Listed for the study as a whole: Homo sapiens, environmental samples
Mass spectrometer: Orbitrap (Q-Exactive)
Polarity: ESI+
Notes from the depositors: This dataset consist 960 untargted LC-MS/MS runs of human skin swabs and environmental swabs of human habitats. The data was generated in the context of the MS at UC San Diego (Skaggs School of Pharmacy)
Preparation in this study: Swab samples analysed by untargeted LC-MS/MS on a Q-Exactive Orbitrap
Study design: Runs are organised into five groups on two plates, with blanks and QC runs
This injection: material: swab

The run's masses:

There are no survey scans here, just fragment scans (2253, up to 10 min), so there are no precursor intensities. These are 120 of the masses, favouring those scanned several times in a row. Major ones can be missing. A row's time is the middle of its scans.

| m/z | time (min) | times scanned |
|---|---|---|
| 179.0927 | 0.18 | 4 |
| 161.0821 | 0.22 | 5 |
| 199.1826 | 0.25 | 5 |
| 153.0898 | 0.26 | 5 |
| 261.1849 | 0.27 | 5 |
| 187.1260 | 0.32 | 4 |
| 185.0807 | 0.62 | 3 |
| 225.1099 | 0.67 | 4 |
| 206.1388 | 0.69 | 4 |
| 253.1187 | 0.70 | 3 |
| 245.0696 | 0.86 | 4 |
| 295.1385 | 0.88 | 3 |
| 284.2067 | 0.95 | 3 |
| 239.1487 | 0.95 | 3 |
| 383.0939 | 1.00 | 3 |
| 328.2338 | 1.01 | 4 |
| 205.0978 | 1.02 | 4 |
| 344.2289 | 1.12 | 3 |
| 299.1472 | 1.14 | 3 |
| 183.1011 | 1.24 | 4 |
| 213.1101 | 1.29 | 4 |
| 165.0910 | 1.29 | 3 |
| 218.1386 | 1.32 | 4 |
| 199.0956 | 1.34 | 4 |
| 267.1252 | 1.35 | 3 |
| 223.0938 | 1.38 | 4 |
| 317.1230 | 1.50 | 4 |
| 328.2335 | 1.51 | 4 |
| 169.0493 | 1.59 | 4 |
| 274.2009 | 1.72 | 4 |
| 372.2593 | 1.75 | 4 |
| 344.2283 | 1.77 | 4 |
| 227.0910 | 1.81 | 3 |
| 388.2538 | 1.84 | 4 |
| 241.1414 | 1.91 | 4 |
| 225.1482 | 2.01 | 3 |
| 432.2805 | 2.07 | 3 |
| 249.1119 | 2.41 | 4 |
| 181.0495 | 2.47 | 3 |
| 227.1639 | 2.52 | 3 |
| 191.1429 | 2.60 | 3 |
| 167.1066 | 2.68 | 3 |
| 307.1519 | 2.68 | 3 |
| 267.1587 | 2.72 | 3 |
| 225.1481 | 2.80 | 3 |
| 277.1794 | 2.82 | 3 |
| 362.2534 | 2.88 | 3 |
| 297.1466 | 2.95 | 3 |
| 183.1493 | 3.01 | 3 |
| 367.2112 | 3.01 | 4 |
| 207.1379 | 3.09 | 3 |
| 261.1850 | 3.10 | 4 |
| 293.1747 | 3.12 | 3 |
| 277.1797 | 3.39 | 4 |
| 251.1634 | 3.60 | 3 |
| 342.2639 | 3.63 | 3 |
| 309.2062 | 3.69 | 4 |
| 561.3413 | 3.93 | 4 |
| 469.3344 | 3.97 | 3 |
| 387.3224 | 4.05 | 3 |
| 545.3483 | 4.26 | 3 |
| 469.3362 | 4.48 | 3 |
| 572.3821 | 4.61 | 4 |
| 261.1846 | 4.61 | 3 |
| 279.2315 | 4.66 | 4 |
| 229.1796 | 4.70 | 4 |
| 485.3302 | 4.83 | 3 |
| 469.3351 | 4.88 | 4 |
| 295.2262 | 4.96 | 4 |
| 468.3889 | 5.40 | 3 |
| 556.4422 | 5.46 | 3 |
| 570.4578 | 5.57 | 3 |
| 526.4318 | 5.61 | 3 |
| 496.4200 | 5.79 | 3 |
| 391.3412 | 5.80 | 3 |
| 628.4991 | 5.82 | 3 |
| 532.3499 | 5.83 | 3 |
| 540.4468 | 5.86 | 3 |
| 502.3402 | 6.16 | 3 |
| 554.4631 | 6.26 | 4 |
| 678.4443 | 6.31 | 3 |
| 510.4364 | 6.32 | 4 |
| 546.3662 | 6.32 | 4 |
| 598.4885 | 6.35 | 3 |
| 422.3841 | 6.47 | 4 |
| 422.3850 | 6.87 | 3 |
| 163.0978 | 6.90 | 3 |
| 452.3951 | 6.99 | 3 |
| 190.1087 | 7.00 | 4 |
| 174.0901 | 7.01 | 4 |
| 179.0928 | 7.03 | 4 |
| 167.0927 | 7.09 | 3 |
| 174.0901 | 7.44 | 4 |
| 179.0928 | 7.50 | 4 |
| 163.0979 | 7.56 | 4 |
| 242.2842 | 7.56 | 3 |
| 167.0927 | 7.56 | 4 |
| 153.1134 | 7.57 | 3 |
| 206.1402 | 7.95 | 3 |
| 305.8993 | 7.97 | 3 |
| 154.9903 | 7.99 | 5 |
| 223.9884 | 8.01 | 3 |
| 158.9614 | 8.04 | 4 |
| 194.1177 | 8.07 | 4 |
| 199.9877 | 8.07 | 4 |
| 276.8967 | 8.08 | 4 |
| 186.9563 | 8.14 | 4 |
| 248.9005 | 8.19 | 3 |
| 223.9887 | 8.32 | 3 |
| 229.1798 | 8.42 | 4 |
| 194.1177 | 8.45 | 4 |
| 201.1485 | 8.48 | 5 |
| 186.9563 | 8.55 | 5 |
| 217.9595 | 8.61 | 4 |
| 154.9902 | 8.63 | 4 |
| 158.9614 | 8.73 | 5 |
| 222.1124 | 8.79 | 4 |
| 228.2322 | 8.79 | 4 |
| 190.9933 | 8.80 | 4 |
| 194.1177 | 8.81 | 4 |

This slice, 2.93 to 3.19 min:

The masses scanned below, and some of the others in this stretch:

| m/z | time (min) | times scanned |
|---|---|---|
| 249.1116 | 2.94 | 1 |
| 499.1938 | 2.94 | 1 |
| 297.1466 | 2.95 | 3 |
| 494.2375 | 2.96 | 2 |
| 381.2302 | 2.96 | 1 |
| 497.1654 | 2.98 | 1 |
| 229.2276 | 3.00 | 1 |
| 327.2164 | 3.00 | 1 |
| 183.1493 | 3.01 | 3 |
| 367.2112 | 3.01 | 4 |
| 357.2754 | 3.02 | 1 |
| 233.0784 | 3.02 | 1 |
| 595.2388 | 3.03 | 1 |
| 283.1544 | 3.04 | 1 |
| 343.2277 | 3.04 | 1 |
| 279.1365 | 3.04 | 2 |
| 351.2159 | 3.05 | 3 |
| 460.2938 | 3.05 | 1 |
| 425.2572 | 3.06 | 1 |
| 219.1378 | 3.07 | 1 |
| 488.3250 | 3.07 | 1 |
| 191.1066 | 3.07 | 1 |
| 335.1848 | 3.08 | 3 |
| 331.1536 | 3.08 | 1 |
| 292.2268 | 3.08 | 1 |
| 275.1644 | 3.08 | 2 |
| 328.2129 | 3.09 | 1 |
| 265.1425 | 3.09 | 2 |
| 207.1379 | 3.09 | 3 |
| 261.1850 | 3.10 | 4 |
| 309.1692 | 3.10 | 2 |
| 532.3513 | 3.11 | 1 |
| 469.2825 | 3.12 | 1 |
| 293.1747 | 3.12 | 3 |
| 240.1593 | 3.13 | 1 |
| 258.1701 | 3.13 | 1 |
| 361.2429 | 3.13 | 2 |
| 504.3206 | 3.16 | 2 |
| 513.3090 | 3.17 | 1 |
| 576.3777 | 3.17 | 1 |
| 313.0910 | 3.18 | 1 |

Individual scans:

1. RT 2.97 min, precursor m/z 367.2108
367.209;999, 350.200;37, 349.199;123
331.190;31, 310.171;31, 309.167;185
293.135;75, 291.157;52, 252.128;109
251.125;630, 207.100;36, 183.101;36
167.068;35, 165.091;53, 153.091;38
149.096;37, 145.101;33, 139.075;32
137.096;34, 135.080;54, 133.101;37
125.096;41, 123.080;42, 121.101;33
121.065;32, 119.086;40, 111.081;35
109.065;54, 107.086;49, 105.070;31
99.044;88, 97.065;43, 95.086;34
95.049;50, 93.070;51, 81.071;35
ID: Likely magnesium adduct ion: MgC16H36O5Cl+. (p = 0.67)

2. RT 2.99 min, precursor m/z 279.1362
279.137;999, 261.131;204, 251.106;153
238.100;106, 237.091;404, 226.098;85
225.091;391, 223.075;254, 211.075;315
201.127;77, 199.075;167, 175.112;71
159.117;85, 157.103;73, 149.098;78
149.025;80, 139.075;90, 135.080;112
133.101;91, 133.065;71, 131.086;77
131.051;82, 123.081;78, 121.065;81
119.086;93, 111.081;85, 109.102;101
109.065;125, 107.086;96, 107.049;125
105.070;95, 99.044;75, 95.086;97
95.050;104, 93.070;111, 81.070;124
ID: Likely formula C19H18O2 ([M+H]+, ion C19H19O2+). (p = 0.86).
Chance of each structure for C19H18O2 [M+H]+: Oc1ccc2cc1-c1cc(ccc1O)CCC=CC=CC2 (20%) | Oc1ccc2cc1Oc1ccc(cc1)CCC=CC=CC2 (8%) | not listed (72%)
Assigned peaks: m/z 81.070 C6H9+ | m/z 93.070 C7H9+ | m/z 95.050 C6H7O+ | m/z 95.086 C7H11+ | m/z 99.044 C5H7O2+ | m/z 105.070 C8H9+ | m/z 107.049 C7H7O+ | m/z 107.086 C8H11+ | m/z 109.065 C7H9O+ | m/z 109.102 C8H13+ | m/z 111.081 C7H11O+ | m/z 119.086 C9H11+ | m/z 121.065 C8H9O+ | m/z 131.086 C10H11+ | m/z 133.065 C9H9O+ | m/z 133.101 C10H13+ | m/z 135.080 C9H11O+ | m/z 139.075 C8H11O2+ | m/z 159.117 C12H15+ | m/z 175.112 C12H15O+ | m/z 199.075 C13H11O2+ | m/z 211.075 C14H11O2+ | m/z 223.075 C15H11O2+ | m/z 225.091 C15H13O2+ | m/z 237.091 C16H13O2+ | m/z 238.100 C16H14O2+• | m/z 251.106 C17H15O2+ | m/z 279.137 C19H19O2+ precursor

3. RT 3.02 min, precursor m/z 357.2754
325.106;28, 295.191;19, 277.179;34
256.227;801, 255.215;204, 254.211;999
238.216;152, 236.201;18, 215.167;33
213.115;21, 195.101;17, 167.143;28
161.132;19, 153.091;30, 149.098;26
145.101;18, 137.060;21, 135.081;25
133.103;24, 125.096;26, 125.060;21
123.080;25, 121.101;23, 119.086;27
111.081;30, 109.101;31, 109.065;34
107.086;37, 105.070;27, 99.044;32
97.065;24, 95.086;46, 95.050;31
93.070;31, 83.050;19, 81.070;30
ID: Ranked ion formulas (unconfirmed): C19H37N2O4+ 0.29.

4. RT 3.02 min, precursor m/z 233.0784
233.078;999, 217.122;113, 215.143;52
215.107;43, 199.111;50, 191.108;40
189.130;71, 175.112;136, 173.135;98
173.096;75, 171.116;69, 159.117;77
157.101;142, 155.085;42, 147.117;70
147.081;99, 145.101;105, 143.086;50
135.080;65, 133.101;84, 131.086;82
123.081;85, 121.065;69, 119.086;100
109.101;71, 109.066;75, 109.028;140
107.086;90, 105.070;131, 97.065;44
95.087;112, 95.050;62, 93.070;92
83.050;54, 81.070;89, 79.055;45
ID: Best ion formula, uncertain: C11H14NaO4+. This scan alone may not settle the call. (p = 0.86).
Assigned peaks: m/z 79.055 C6H7+ | m/z 81.070 C6H9+ | m/z 83.050 C5H7O+ | m/z 93.070 C7H9+ | m/z 95.050 C6H7O+ | m/z 97.065 C6H9O+ | m/z 105.070 C8H9+ | m/z 107.086 C8H11+ | m/z 109.028 C6H5O2+ | m/z 109.101 C8H13+ | m/z 119.086 C9H11+ | m/z 121.065 C8H9O+ | m/z 131.086 C10H11+ | m/z 135.080 C9H11O+ | m/z 147.081 C10H11O+ | m/z 233.078 C11H14NaO4+ precursor

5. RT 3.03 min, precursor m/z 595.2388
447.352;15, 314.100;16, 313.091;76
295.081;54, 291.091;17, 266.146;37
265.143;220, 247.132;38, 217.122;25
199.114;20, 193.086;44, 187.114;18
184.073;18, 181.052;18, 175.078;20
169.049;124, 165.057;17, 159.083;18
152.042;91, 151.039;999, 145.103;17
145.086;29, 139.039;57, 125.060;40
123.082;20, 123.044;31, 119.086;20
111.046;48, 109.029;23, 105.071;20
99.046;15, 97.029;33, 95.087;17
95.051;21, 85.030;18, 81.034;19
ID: Best ion formula, uncertain: C29H39O13+. (p = 0.81).
Assigned peaks: m/z 139.039 C7H7O3+ | m/z 151.039 C8H7O3+ | m/z 169.049 C8H9O4+ | m/z 193.086 C11H13O3+ | m/z 265.143 C15H21O4+ | m/z 295.081 C14H15O7+ | m/z 313.091 C14H17O8+

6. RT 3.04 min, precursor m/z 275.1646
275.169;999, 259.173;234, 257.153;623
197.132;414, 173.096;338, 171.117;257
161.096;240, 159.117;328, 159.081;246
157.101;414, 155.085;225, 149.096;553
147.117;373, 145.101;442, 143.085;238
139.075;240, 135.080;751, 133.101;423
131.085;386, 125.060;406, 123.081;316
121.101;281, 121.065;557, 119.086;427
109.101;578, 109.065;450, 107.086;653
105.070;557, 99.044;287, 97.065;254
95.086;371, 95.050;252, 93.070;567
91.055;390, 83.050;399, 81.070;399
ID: Level 3: related to the [M+H]+ ion of 4-Androsten-11beta-ol-3,17-dione, CC12CC(O)C3C(CCC4=CC(=O)CCC43C)C1CCC2=O, with -C2H4 (-28.0313 Da). Ion C17H23O3+, neutral C17H22O3. The link is tentative.
Assigned peaks: m/z 81.070 C6H9+ | m/z 83.050 C5H7O+ | m/z 91.055 C7H7+ | m/z 93.070 C7H9+ | m/z 95.050 C6H7O+ | m/z 95.086 C7H11+ | m/z 97.065 C6H9O+ | m/z 105.070 C8H9+ | m/z 107.086 C8H11+ | m/z 109.065 C7H9O+ | m/z 109.101 C8H13+ | m/z 119.086 C9H11+ | m/z 121.065 C8H9O+ | m/z 121.101 C9H13+ | m/z 131.085 C10H11+ | m/z 133.101 C10H13+ | m/z 135.080 C9H11O+ | m/z 143.085 C11H11+ | m/z 145.101 C11H13+ | m/z 147.117 C11H15+ | m/z 149.096 C10H13O+ | m/z 155.085 C12H11+ | m/z 157.101 C12H13+ | m/z 159.081 C11H11O+ | m/z 159.117 C12H15+ | m/z 161.096 C11H13O+ | m/z 171.117 C13H15+ | m/z 173.096 C12H13O+ | m/z 197.132 C15H17+

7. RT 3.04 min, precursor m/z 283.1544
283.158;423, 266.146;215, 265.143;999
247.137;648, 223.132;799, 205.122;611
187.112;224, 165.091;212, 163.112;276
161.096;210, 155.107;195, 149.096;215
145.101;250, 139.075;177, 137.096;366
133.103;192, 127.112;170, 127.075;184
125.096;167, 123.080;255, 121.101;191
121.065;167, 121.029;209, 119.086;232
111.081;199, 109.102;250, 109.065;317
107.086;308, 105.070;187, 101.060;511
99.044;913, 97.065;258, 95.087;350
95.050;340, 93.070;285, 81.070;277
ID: Likely formula C15H22O5 ([M+H]+, ion C15H23O5+). (p = 0.92).
Chance of each structure for C15H22O5 [M+H]+: artemisinin, CC1CCC2C(C)C(=O)OC3OC4(C)CCC1C32OO4 (11%) | CC(C=CC1(O)C2(C)COC1(C)CC(O)C2)=CC(=O)O (8%) | CC1CCC2C3(COC4OC5(C)CCC1C42OO5)CO3 (4%) | Merulin C, (rel)-, CC1(C)C=CC(=O)C2(C)OOC3CC12CCC3(O)CO (4%) | not listed (73%)
Assigned peaks: m/z 81.070 C6H9+ | m/z 93.070 C7H9+ | m/z 95.050 C6H7O+ | m/z 97.065 C6H9O+ | m/z 99.044 C5H7O2+ | m/z 101.060 C5H9O2+ | m/z 105.070 C8H9+ | m/z 107.086 C8H11+ | m/z 109.065 C7H9O+ | m/z 109.102 C8H13+ | m/z 111.081 C7H11O+ | m/z 119.086 C9H11+ | m/z 121.029 C7H5O2+ | m/z 121.065 C8H9O+ | m/z 121.101 C9H13+ | m/z 125.096 C8H13O+ | m/z 127.075 C7H11O2+ | m/z 127.112 C8H15O+ | m/z 137.096 C9H13O+ | m/z 139.075 C8H11O2+ | m/z 145.101 C11H13+ | m/z 149.096 C10H13O+ | m/z 155.107 C9H15O2+ | m/z 161.096 C11H13O+ | m/z 163.112 C11H15O+ | m/z 165.091 C10H13O2+ | m/z 187.112 C13H15O+ | m/z 205.122 C13H17O2+ | m/z 223.132 C13H19O3+ | m/z 265.143 C15H21O4+ | m/z 283.158 C15H23O5+ precursor

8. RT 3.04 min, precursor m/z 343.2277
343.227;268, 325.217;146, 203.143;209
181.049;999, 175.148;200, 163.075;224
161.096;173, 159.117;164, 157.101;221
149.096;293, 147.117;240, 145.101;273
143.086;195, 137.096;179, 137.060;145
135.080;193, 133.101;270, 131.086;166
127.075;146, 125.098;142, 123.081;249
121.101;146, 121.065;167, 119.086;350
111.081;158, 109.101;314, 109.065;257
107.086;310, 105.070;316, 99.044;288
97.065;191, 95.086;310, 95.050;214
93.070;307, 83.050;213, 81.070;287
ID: Composition C22H31O3+; not identified further. (p = 0.98).
Assigned peaks: m/z 81.070 C6H9+ | m/z 83.050 C5H7O+ | m/z 93.070 C7H9+ | m/z 95.050 C6H7O+ | m/z 95.086 C7H11+ | m/z 97.065 C6H9O+ | m/z 99.044 C5H7O2+ | m/z 105.070 C8H9+ | m/z 107.086 C8H11+ | m/z 109.065 C7H9O+ | m/z 109.101 C8H13+ | m/z 111.081 C7H11O+ | m/z 119.086 C9H11+ | m/z 121.065 C8H9O+ | m/z 121.101 C9H13+ | m/z 127.075 C7H11O2+ | m/z 131.086 C10H11+ | m/z 133.101 C10H13+ | m/z 135.080 C9H11O+ | m/z 137.060 C8H9O2+ | m/z 137.096 C9H13O+ | m/z 143.086 C11H11+ | m/z 145.101 C11H13+ | m/z 147.117 C11H15+ | m/z 149.096 C10H13O+ | m/z 157.101 C12H13+ | m/z 159.117 C12H15+ | m/z 161.096 C11H13O+ | m/z 163.075 C10H11O2+ | m/z 175.148 C13H19+ | m/z 203.143 C14H19O+ | m/z 325.217 C22H29O2+ | m/z 343.227 C22H31O3+ precursor

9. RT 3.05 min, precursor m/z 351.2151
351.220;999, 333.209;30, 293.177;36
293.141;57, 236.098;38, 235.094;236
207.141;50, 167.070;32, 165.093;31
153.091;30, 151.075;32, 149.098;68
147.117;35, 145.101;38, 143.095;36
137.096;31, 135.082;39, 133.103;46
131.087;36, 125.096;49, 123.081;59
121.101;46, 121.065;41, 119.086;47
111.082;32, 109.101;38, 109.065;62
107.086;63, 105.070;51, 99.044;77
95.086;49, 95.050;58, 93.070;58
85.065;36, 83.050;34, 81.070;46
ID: Fragments with one fitting formula: 147.117 C11H15+, 145.101 C11H13+, 137.096 C9H13O+, 125.096 C8H13O+, 121.101 C9H13+, 121.065 C8H9O+, 119.086 C9H11+, 109.101 C8H13+, 109.065 C7H9O+, 107.086 C8H11+, 105.070 C8H9+, 99.044 C5H7O2+, 95.086 C7H11+, 95.050 C6H7O+, 93.070 C7H9+, 85.065 C5H9O+, 83.050 C5H7O+, 81.070 C6H9+.

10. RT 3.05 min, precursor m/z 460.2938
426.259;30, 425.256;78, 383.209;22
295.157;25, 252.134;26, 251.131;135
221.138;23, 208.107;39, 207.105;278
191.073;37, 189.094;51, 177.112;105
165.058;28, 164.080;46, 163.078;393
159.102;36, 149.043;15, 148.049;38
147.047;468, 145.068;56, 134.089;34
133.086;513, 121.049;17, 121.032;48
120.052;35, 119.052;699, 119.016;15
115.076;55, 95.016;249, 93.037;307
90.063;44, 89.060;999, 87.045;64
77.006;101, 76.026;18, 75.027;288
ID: Fragments with one fitting formula: 133.086 C6H13O3+, 115.076 C6H11O2+, 89.060 C4H9O2+, 87.045 C4H7O2+. Commonly read as 133.086 (polyethylene glycol unit), 89.060 (polyethylene glycol unit), though other structures fit.

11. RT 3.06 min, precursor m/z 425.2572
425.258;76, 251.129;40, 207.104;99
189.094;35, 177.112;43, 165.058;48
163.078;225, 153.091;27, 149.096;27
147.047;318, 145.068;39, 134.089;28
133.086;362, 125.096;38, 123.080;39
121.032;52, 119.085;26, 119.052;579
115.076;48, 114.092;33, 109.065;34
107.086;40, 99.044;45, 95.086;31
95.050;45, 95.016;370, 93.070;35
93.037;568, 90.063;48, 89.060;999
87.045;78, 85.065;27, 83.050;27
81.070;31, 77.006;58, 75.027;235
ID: Fragments with one fitting formula: 133.086 C6H13O3+, 89.060 C4H9O2+, 87.045 C4H7O2+. Commonly read as 133.086 (polyethylene glycol unit), 89.060 (polyethylene glycol unit), though other structures fit. Ranked ion formulas (unconfirmed): C20H41O7S+ 0.13.

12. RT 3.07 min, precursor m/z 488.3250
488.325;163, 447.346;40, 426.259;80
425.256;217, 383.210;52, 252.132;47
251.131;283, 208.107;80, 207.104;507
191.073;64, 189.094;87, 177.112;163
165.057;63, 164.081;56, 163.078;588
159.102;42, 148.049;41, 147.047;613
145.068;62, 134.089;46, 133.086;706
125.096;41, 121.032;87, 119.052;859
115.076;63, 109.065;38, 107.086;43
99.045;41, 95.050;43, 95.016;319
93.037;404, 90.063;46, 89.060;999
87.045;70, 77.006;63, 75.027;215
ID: Fragments with one fitting formula: 133.086 C6H13O3+, 115.076 C6H11O2+, 89.060 C4H9O2+, 87.045 C4H7O2+. Commonly read as 133.086 (polyethylene glycol unit), 89.060 (polyethylene glycol unit), though other structures fit.

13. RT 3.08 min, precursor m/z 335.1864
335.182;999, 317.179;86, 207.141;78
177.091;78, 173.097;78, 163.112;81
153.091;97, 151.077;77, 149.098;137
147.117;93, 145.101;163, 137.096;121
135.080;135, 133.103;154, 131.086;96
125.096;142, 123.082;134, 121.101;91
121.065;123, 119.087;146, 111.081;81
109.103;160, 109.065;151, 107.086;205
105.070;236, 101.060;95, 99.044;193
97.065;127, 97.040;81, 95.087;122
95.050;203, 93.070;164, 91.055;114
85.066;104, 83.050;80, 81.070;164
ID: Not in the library, but it fragments like 4-Androsten-11beta-ol-3,17-dione (CC12CC(O)C3C(CCC4=CC(=O)CCC43C)C1CCC2=O) offset by +31.9898 = +O2. Likely C19H26O5, observed as [M+H]+. The formula is firmer than the structure.
Assigned peaks: m/z 81.070 C6H9+ | m/z 83.050 C5H7O+ | m/z 91.055 C7H7+ | m/z 93.070 C7H9+ | m/z 95.050 C6H7O+ | m/z 97.065 C6H9O+ | m/z 99.044 C5H7O2+ | m/z 105.070 C8H9+ | m/z 107.086 C8H11+ | m/z 109.065 C7H9O+ | m/z 121.065 C8H9O+ | m/z 121.101 C9H13+ | m/z 131.086 C10H11+ | m/z 135.080 C9H11O+ | m/z 145.101 C11H13+ | m/z 147.117 C11H15+ | m/z 153.091 C9H13O2+ | m/z 163.112 C11H15O+ | m/z 173.097 C12H13O+ | m/z 177.091 C11H13O2+ | m/z 335.182 C19H27O5+ precursor

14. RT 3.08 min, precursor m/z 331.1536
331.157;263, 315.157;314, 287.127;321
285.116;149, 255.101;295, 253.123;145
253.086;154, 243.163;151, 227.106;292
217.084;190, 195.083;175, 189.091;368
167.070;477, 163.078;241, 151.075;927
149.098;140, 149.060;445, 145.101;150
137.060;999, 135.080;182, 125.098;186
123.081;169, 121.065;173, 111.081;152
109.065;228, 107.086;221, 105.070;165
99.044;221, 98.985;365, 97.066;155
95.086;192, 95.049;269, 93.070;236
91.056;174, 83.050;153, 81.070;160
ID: Likely formula C19H22O5 ([M+H]+, ion C19H23O5+). (p = 0.89).
Assigned peaks: m/z 81.070 C6H9+ | m/z 83.050 C5H7O+ | m/z 93.070 C7H9+ | m/z 95.049 C6H7O+ | m/z 95.086 C7H11+ | m/z 99.044 C5H7O2+ | m/z 105.070 C8H9+ | m/z 107.086 C8H11+ | m/z 109.065 C7H9O+ | m/z 111.081 C7H11O+ | m/z 121.065 C8H9O+ | m/z 135.080 C9H11O+ | m/z 137.060 C8H9O2+ | m/z 145.101 C11H13+ | m/z 149.060 C9H9O2+ | m/z 151.075 C9H11O2+ | m/z 167.070 C9H11O3+ | m/z 189.091 C12H13O2+ | m/z 227.106 C15H15O2+ | m/z 253.086 C16H13O3+ | m/z 253.123 C17H17O2+ | m/z 255.101 C16H15O3+ | m/z 287.127 C17H19O4+ | m/z 331.157 C19H23O5+ precursor

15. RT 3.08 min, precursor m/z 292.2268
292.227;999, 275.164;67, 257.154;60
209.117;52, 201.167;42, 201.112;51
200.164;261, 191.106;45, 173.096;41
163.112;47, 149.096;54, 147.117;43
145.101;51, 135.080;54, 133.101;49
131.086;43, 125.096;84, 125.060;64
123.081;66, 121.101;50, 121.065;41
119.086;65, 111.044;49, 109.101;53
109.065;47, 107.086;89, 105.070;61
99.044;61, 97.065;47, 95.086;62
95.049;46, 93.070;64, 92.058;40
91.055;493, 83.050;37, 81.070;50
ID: Likely formula C18H30NO2 ([M]+, ion C18H30NO2+). (p = 0.84).
Chance of each structure for C18H30NO2 [M]+: C[N+](C)(CCCCCCCCC(=O)O)Cc1ccccc1 (in silico) (19%) | not listed (81%)
Assigned peaks: m/z 81.070 C6H9+ | m/z 83.050 C5H7O+ | m/z 91.055 C7H7+ | m/z 93.070 C7H9+ | m/z 95.049 C6H7O+ | m/z 95.086 C7H11+ | m/z 97.065 C6H9O+ | m/z 99.044 C5H7O2+ | m/z 105.070 C8H9+ | m/z 107.086 C8H11+ | m/z 109.065 C7H9O+ | m/z 109.101 C8H13+ | m/z 111.044 C6H7O2+ | m/z 119.086 C9H11+ | m/z 121.065 C8H9O+ | m/z 121.101 C9H13+ | m/z 125.060 C7H9O2+ | m/z 125.096 C8H13O+ | m/z 131.086 C10H11+ | m/z 133.101 C10H13+ | m/z 135.080 C9H11O+ | m/z 145.101 C11H13+ | m/z 147.117 C11H15+ | m/z 149.096 C10H13O+ | m/z 163.112 C11H15O+ | m/z 191.106 C12H15O2+ | m/z 200.164 C11H22NO2+ | m/z 292.227 C18H30NO2+ precursor

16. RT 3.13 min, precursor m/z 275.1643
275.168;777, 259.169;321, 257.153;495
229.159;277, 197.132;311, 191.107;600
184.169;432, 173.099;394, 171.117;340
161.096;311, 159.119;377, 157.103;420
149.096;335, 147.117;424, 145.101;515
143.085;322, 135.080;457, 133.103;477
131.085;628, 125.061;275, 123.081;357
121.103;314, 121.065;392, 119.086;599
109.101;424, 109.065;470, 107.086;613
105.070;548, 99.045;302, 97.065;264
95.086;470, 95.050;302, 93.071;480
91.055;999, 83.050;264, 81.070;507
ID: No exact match. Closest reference: Dihydroartemisinin, CC1CCC2C(C)C(O)OC3OC4(C)CCC1C32OO4 ([M+H-2H2O]+ 249.1485), shifted by +26.0157 (+C2H2). That gives C17H23O3+. The formula is firmer than the structure.
Assigned peaks: m/z 81.070 C6H9+ | m/z 83.050 C5H7O+ | m/z 91.055 C7H7+ | m/z 95.050 C6H7O+ | m/z 95.086 C7H11+ | m/z 97.065 C6H9O+ | m/z 105.070 C8H9+ | m/z 107.086 C8H11+ | m/z 109.065 C7H9O+ | m/z 119.086 C9H11+ | m/z 121.065 C8H9O+ | m/z 131.085 C10H11+ | m/z 135.080 C9H11O+ | m/z 143.085 C11H11+ | m/z 145.101 C11H13+ | m/z 147.117 C11H15+ | m/z 149.096 C10H13O+ | m/z 161.096 C11H13O+ | m/z 171.117 C13H15+ | m/z 191.107 C12H15O2+ | m/z 197.132 C15H17+ | m/z 229.159 C16H21O+ | m/z 257.153 C17H21O2+

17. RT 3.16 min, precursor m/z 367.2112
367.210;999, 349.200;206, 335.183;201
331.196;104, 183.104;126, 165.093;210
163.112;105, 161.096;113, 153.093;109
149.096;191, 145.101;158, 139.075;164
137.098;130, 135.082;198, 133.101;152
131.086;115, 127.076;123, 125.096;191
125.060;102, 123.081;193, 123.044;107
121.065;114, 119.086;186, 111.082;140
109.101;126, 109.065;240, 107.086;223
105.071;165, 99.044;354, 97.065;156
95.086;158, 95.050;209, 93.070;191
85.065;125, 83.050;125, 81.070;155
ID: Composition C20H31O6+; not identified further. This scan alone may not settle the call. (p = 0.91).
Assigned peaks: m/z 81.070 C6H9+ | m/z 83.050 C5H7O+ | m/z 85.065 C5H9O+ | m/z 93.070 C7H9+ | m/z 95.050 C6H7O+ | m/z 95.086 C7H11+ | m/z 97.065 C6H9O+ | m/z 99.044 C5H7O2+ | m/z 107.086 C8H11+ | m/z 109.065 C7H9O+ | m/z 109.101 C8H13+ | m/z 119.086 C9H11+ | m/z 121.065 C8H9O+ | m/z 123.044 C7H7O2+ | m/z 125.060 C7H9O2+ | m/z 125.096 C8H13O+ | m/z 127.076 C7H11O2+ | m/z 131.086 C10H11+ | m/z 133.101 C10H13+ | m/z 139.075 C8H11O2+ | m/z 145.101 C11H13+ | m/z 149.096 C10H13O+ | m/z 161.096 C11H13O+ | m/z 163.112 C11H15O+ | m/z 349.200 C20H29O5+ | m/z 367.210 C20H31O6+ precursor

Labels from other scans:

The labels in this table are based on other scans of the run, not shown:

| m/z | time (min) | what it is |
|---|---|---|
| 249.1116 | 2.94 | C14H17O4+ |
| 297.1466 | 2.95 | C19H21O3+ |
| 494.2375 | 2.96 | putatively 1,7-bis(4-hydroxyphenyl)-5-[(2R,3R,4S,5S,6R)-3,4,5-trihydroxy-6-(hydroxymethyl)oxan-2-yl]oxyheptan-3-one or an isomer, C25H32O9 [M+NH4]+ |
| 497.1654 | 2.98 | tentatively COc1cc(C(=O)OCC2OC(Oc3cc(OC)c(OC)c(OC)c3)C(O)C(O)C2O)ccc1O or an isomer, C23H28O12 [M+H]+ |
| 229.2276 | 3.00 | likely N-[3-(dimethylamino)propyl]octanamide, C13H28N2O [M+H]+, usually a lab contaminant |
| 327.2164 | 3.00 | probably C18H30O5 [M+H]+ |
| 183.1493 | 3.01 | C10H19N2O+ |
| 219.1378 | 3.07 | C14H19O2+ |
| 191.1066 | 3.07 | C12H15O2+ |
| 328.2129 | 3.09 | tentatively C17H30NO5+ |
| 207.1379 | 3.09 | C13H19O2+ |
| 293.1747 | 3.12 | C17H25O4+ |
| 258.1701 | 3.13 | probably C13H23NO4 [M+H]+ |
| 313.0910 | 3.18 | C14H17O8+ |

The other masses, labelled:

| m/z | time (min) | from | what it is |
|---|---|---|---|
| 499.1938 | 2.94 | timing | probably [M+Na]+ of the molecule that gives 494.2375 (C25H32O9) |
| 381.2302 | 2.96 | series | likely a PEG-type polymer or detergent, one of a series with steps of C2H4O |
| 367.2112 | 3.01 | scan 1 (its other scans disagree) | probably a magnesium adduct ion |
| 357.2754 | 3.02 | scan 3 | unknown |
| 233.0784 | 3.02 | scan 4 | tentatively C11H14NaO4+ |
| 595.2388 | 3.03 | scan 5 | tentatively C29H39O13+ |
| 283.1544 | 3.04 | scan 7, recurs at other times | probably C15H22O5 [M+H]+ (perhaps background, or a peak's tail) |
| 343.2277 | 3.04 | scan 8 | C22H31O3+ |
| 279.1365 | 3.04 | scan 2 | probably C19H18O2 [M+H]+ |
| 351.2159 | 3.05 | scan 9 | unknown |
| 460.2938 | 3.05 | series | likely a PEG-type polymer or detergent, one of a series with steps of C2H4O |
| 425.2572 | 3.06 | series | likely a PEG-type polymer or detergent, one of a series with steps of C2H4O |
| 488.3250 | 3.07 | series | likely a PEG-type polymer or detergent, one of a series with steps of C2H4O |
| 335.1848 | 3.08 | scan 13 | probably C19H26O5 [M+H]+ |
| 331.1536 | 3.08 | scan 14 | probably C19H22O5 [M+H]+ |
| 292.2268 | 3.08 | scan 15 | probably C18H30NO2 [M]+ |
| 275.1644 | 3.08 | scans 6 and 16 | probably C17H22O3 [M+H]+ |
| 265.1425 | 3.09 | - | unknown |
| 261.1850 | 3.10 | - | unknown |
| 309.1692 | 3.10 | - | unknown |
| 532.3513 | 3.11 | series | likely a PEG-type polymer or detergent, one of a series with steps of C2H4O |
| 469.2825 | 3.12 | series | likely a PEG-type polymer or detergent, one of a series with steps of C2H4O |
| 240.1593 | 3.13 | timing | probably [M+H-H2O]+ of the molecule that gives 258.1701 (C13H23NO4) |
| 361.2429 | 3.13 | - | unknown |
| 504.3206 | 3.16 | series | likely a PEG-type polymer or detergent, one of a series with steps of C2H4O |
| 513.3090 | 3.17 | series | likely a PEG-type polymer or detergent, one of a series with steps of C2H4O |
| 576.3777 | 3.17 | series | likely a PEG-type polymer or detergent, one of a series with steps of C2H4O |

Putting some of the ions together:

- At 2.96 min, 2 masses probably come from one molecule, putatively 1,7-bis(4-hydroxyphenyl)-5-[(2R,3R,4S,5S,6R)-3,4,5-trihydroxy-6-(hydroxymethyl)oxan-2-yl]oxyheptan-3-one or an isomer (C25H32O9): 494.2375 [M+NH4]+ and 499.1938 [M+Na]+.
- At 3.13 min, 2 masses probably come from one molecule, C13H23NO4: 258.1701 [M+H]+ and 240.1593 [M+H-H2O]+.